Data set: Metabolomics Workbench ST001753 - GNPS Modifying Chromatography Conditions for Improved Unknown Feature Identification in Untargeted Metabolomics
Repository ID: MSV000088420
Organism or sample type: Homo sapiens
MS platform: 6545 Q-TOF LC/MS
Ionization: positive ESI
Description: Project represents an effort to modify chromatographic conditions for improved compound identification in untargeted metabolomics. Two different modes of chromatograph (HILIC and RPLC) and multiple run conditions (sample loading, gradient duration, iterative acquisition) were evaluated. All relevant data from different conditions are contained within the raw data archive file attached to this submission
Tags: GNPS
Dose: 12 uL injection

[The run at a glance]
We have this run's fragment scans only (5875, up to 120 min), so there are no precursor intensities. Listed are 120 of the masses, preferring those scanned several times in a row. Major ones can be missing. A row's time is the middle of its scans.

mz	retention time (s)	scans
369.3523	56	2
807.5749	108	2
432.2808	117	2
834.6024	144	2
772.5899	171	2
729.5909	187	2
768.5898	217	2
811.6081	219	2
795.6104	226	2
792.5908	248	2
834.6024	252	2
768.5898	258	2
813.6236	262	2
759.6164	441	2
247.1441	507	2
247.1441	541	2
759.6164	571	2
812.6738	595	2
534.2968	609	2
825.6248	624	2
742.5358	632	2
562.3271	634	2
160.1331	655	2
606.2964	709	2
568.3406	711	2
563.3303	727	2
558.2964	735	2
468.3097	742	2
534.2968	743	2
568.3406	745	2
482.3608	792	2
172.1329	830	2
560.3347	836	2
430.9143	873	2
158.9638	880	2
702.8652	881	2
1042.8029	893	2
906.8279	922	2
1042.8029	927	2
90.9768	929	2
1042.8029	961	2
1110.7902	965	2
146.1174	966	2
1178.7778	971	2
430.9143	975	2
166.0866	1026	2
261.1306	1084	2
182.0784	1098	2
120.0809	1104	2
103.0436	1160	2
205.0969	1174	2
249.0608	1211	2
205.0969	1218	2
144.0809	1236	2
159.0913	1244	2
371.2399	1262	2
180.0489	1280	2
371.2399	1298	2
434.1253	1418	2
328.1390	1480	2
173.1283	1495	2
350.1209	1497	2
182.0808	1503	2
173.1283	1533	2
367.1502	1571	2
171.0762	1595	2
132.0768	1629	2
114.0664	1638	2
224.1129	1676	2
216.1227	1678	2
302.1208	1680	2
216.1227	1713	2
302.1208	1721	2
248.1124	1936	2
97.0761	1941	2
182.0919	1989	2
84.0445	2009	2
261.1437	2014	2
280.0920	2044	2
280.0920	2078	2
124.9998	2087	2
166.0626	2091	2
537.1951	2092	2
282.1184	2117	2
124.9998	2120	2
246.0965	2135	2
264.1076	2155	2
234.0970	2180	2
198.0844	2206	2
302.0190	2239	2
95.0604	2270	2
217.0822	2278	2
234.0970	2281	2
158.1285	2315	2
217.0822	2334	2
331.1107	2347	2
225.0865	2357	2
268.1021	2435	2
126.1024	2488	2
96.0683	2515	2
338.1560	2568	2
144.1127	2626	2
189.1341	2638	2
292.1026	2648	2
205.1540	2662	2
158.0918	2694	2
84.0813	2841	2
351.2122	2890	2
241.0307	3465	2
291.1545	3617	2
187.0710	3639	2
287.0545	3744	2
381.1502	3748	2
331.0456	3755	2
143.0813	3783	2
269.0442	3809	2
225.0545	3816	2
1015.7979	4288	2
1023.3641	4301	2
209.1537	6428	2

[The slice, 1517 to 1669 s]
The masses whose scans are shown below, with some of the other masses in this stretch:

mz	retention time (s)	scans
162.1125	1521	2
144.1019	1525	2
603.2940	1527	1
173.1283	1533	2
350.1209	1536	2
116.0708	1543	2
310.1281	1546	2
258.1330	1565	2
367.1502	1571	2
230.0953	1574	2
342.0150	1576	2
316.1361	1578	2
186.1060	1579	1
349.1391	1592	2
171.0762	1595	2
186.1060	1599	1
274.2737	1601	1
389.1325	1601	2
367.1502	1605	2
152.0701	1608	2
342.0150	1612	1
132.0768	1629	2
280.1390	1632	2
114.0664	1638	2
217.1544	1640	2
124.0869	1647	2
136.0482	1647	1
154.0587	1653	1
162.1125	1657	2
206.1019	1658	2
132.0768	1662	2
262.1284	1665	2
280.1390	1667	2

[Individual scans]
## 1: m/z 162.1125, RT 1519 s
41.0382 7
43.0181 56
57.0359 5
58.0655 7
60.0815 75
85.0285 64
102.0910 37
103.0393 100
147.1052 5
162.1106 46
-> The ion is C7H16NO3+. Likely class: Organonitrogen compounds.
Assigned peaks: 41.0382 C3H5+ | 43.0181 C2H3O+ | 58.0655 C3H8N+ | 60.0815 C3H10N+ | 85.0285 C4H5O2+ | 102.0910 C5H12NO+ loss of C2H4O2 | 103.0393 C4H7O3+ loss of C3H9N | 162.1106 precursor

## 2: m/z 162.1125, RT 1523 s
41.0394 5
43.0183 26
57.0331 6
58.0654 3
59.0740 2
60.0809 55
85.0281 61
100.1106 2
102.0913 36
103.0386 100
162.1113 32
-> The ion is C7H16NO3+. Likely class: Organonitrogen compounds.
Assigned peaks: 41.0394 C3H5+ | 43.0183 C2H3O+ | 57.0331 C3H5O+ | 60.0809 C3H10N+ | 85.0281 C4H5O2+ | 102.0913 C5H12NO+ loss of C2H4O2 | 103.0386 C4H7O3+ loss of C3H9N | 162.1113 precursor

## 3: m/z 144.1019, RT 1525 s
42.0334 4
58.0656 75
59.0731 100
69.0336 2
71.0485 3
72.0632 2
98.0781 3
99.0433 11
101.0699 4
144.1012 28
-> The ion is C7H14NO2+.
Assigned peaks: 58.0656 C3H8N+ loss of C4H6O2 | 99.0433 C5H7O2+ loss of C2H7N | 144.1012 precursor

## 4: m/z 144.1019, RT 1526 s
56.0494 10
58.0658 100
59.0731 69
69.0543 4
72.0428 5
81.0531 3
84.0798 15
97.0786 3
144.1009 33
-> The ion is C7H14NO2+.
Assigned peaks: 56.0494 C3H6N+ loss of C4H8O2 | 58.0658 C3H8N+ loss of C4H6O2 | 84.0798 C5H10N+ loss of C2H4O2 | 144.1009 precursor
Structure candidates for C7H14NO2 [M]+, most likely first: trimethyl-(2-oxooxolan-3-yl)azanium, C[N+](C)(C)C1CCOC1=O 15% | 4-(trimethylammonio)but-2-enoate, C[N+](C)(C)CC=CC(=O)O 7% | other 78%

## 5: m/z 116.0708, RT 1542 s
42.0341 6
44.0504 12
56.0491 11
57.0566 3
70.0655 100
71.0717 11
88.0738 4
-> The ion is C5H10NO2+.
Assigned peaks: 42.0341 C2H4N+ loss of C3H6O2 | 44.0504 C2H6N+ loss of C3H4O2 | 56.0491 C3H6N+ loss of C2H4O2 | 70.0655 C4H8N+ loss of CH2O2

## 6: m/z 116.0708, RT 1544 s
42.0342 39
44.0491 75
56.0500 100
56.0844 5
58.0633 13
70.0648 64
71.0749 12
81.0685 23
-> The ion is C5H10NO2+.
Assigned peaks: 42.0342 C2H4N+ loss of C3H6O2 | 44.0491 C2H6N+ loss of C3H4O2 | 56.0500 C3H6N+ loss of C2H4O2 | 70.0648 C4H8N+ loss of CH2O2

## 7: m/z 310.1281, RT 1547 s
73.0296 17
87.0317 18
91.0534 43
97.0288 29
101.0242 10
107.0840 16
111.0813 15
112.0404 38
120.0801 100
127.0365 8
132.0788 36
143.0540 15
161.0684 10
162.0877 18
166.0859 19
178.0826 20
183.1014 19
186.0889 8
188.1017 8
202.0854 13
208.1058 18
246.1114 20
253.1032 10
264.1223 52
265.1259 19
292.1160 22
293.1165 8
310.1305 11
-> The ion is C15H20NO6+.
Assigned peaks: 91.0534 C7H7+ | 97.0288 C5H5O2+ | 101.0242 C4H5O3+ | 111.0813 C7H11O+ | 120.0801 C8H10N+ | 166.0859 C9H12NO2+ | 183.1014 C10H15O3+ | 202.0854 C12H12NO2+ | 246.1114 C14H16NO3+ loss of CH2O2 + H2O | 264.1223 C14H18NO4+ loss of CH2O2 | 310.1305 precursor

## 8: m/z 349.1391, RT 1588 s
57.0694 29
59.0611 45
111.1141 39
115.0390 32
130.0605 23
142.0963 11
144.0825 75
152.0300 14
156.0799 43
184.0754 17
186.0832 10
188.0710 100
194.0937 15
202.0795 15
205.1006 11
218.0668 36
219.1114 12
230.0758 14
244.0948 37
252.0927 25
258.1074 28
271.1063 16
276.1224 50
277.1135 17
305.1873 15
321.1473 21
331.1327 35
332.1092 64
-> Best ion formula, uncertain: C17H21N2O6+.
Assigned peaks: 57.0694 C4H9+ | 59.0611 C2H7N2+ | 115.0390 C5H7O3+ | 156.0799 C11H10N+ | 184.0754 C12H10NO+ | 188.0710 C11H10NO2+ | 194.0937 C11H14O3+• | 205.1006 C16H13+ | 218.0668 C8H12NO6+ | 219.1114 C12H15N2O2+ | 244.0948 C11H16O6+• | 271.1063 C15H15N2O3+ loss of C2H6O3 | 276.1224 C15H18NO4+ loss of C2H3NO2

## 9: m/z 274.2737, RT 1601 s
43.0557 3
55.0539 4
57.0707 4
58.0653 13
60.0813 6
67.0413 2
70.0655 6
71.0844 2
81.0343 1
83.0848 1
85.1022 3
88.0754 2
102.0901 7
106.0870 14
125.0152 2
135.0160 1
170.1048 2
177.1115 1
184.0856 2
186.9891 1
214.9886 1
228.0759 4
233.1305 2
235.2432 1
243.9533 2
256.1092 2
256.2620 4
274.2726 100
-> Ion C16H36NO2+, likely [M+H]+ of C16H35NO2; structure open.
Assigned peaks: 55.0539 C4H7+ | 57.0707 C4H9+ | 58.0653 C3H8N+ | 60.0813 C3H10N+ | 70.0655 C4H8N+ | 83.0848 C6H11+ | 88.0754 C4H10NO+ | 106.0870 C4H12NO2+ | 256.2620 C16H34NO+ loss of H2O | 274.2726 precursor
Structure candidates, most likely first: Lauryldiethanolamine, CCCCCCCCCCCCN(CCO)CCO as [M+H]+ 35% | Palmitic acid, CCCCCCCCCCCCCCCC(=O)O as [M+NH4]+ 7% | other 58%

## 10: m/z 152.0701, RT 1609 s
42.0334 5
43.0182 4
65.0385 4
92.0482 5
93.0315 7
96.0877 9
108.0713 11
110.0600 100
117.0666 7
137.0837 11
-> Acetaminophen, C8H9NO2, [M+H]+, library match (level 2). SMILES CC(=O)Nc1ccc(O)cc1 Alternative with the same formula: 2-Acetamidophenol (CC(=O)Nc1ccccc1O). (Benzenoids / Phenols).
Assigned peaks: 43.0182 C2H3O+ | 65.0385 C5H5+ loss of C3H5NO2 | 110.0600 C6H8NO+ loss of C2H2O

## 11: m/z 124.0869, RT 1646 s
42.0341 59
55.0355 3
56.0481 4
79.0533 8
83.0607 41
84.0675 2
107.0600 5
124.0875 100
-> The ion is C6H10N3+.
Assigned peaks: 42.0341 C2H4N+ loss of C4H6N2 | 83.0607 C4H7N2+ loss of C2H3N | 107.0600 C6H7N2+ loss of NH3 | 124.0875 precursor

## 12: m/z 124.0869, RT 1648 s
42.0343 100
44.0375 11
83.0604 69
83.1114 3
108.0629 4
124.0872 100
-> The ion is C6H10N3+.
Assigned peaks: 42.0343 C2H4N+ loss of C4H6N2 | 83.0604 C4H7N2+ loss of C2H3N | 124.0872 precursor

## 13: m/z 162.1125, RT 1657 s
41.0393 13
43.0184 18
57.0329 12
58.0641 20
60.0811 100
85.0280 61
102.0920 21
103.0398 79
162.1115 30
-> The ion is C7H16NO3+. Likely class: Organonitrogen compounds.
Assigned peaks: 41.0393 C3H5+ | 43.0184 C2H3O+ | 57.0329 C3H5O+ | 58.0641 C3H8N+ | 60.0811 C3H10N+ | 85.0280 C4H5O2+ | 102.0920 C5H12NO+ loss of C2H4O2 | 103.0398 C4H7O3+ loss of C3H9N | 162.1115 precursor

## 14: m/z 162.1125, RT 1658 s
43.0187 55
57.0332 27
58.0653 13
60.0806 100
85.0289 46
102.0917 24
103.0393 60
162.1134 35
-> The ion is C7H16NO3+. Likely class: Organonitrogen compounds.
Assigned peaks: 43.0187 C2H3O+ | 57.0332 C3H5O+ | 58.0653 C3H8N+ | 60.0806 C3H10N+ | 85.0289 C4H5O2+ | 102.0917 C5H12NO+ loss of C2H4O2 | 103.0393 C4H7O3+ loss of C3H9N | 162.1134 precursor

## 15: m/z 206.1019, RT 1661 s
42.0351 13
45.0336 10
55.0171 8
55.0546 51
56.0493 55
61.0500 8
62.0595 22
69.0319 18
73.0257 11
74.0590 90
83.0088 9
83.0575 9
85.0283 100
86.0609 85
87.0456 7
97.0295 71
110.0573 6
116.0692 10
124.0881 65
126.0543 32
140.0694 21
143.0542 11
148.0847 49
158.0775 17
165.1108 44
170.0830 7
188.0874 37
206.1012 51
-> Best ion formula, uncertain: C8H16NO5+.
Assigned peaks: 45.0336 C2H5O+ | 55.0171 C3H3O+ | 55.0546 C4H7+ | 56.0493 C3H6N+ | 62.0595 C2H8NO+ | 74.0590 C3H8NO+ | 85.0283 C4H5O2+ | 86.0609 C4H8NO+ | 126.0543 C6H8NO2+ | 206.1012 precursor

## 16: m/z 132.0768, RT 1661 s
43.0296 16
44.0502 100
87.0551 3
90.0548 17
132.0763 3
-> Creatine, C4H9N3O2, [M+H]+, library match (level 2). SMILES CN(CC(=O)O)C(=N)N. Class: Organic acids and derivatives > Carboxylic acids and derivatives.
Assigned peaks: 44.0502 C2H6N+ loss of C2H4N2O2 | 87.0551 C3H7N2O+ loss of CH3NO | 90.0548 C3H8NO2+ loss of CH2N2 | 132.0763 precursor

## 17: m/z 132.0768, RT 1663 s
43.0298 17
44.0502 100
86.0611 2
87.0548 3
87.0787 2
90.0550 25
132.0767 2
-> Level 2: Creatine | C4H9N3O2 | [M+H]+ | N(C)(CC(=O)O)C(=N)N. Compound class: Organic acids and derivatives / Carboxylic acids and derivatives.
Assigned peaks: 44.0502 C2H6N+ loss of C2H4N2O2 | 87.0548 C3H7N2O+ loss of CH3NO | 90.0550 C3H8NO2+ loss of CH2N2 | 132.0767 precursor

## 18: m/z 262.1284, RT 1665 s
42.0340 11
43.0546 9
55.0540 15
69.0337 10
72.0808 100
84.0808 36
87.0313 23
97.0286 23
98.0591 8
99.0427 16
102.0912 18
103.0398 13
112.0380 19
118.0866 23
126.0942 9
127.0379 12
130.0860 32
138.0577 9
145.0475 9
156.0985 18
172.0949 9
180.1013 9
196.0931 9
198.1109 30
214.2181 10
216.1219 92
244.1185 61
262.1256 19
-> The ion is C11H20NO6+. Likely class: Carboxylic acids and derivatives.
Assigned peaks: 42.0340 C2H4N+ | 43.0546 C3H7+ | 55.0540 C4H7+ | 69.0337 C4H5O+ | 72.0808 C4H10N+ | 84.0808 C5H10N+ | 97.0286 C5H5O2+ | 98.0591 C5H8NO+ | 102.0912 C5H12NO+ | 103.0398 C4H7O3+ | 118.0866 C5H12NO2+ | 127.0379 C6H7O3+ | 130.0860 C6H12NO2+ | 180.1013 C10H14NO2+ | 216.1219 C10H18NO4+ loss of CH2O2 | 244.1185 C11H18NO5+ loss of H2O | 262.1256 precursor

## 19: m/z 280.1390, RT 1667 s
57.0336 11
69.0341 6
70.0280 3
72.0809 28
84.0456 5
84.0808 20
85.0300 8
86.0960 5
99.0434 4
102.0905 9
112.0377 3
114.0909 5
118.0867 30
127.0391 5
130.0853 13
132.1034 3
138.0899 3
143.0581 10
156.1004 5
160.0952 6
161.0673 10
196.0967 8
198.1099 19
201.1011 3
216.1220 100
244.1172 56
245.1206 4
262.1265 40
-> Ion C11H22NO7+, likely [M+H]+ of C11H21NO7; structure open.
Assigned peaks: 57.0336 C3H5O+ | 69.0341 C4H5O+ | 72.0809 C4H10N+ | 84.0808 C5H10N+ | 86.0960 C5H12N+ | 99.0434 C5H7O2+ | 102.0905 C5H12NO+ | 114.0909 C6H12NO+ | 118.0867 C5H12NO2+ | 127.0391 C6H7O3+ | 130.0853 C6H12NO2+ | 196.0967 C10H14NO3+ | 216.1220 C10H18NO4+ loss of CH2O2 + H2O | 244.1172 C11H18NO5+ loss of 2 H2O
Structure candidates for C11H21NO7 [M+H]+, most likely first: CC(C)C(NCC(=O)C(O)C(O)C(O)CO)C(=O)O 22% | N-(1-Deoxy-1-fructosyl)valine, CC(C)C(NCC1(O)OC(CO)C(O)C1O)C(=O)O 20% | N-(1-deoxy-fructopyranos-1-yl)-valine betaine, CC(C)C(NCC1(O)OCC(O)C(O)C1O)C(=O)O 19% | CC(C)C(NC(C=O)C(O)C(O)C(O)CO)C(=O)O 8% | other 31%

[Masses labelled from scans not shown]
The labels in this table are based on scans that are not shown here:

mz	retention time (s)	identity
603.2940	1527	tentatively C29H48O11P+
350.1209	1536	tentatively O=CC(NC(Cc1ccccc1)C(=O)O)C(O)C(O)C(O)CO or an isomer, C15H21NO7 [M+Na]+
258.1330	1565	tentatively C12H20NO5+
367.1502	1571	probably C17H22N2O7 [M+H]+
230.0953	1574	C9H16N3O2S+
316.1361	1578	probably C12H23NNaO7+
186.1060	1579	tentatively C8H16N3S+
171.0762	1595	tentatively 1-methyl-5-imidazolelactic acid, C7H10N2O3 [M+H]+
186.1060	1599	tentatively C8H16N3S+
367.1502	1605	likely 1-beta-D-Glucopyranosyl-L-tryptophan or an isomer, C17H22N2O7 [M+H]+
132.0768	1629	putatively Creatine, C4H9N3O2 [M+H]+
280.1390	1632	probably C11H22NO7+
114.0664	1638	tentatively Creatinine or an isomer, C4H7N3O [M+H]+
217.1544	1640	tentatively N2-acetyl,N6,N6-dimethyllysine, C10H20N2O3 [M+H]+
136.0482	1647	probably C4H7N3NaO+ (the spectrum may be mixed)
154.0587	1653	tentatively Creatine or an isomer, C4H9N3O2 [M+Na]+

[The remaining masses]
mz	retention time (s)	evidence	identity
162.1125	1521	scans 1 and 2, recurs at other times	C7H16NO3+ (perhaps background, or a peak's tail)
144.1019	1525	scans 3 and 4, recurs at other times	C7H14NO2+ (perhaps background, or a peak's tail)
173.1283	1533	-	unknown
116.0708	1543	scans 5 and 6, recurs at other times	C5H10NO2+ (perhaps background, or a peak's tail)
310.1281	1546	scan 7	C15H20NO6+
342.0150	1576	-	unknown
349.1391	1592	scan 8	tentatively C17H21N2O6+
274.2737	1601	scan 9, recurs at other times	probably C16H35NO2 [M+H]+ (perhaps background, or a peak's tail)
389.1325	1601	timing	probably [M+Na]+ of the molecule that gives 367.1502 (likely 1-beta-D-Glucopyranosyl-L-tryptophan or an isomer)
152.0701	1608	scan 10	putatively Acetaminophen or an isomer, C8H9NO2 [M+H]+
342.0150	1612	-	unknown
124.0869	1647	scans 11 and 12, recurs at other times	C6H10N3+ (perhaps background, or a peak's tail)
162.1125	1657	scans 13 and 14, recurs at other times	C7H16NO3+ (perhaps background, or a peak's tail)
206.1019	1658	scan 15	tentatively C8H16NO5+
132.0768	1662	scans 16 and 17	putatively Creatine, C4H9N3O2 [M+H]+
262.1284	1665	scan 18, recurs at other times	C11H20NO6+ (perhaps background, or a peak's tail)
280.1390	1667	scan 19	probably C11H21NO7 [M+H]+

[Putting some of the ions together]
- At 1605 s, 2 masses probably come from one molecule, likely 1-beta-D-Glucopyranosyl-L-tryptophan or an isomer (C17H22N2O7): 367.1502 [M+H]+ and 389.1325 [M+Na]+.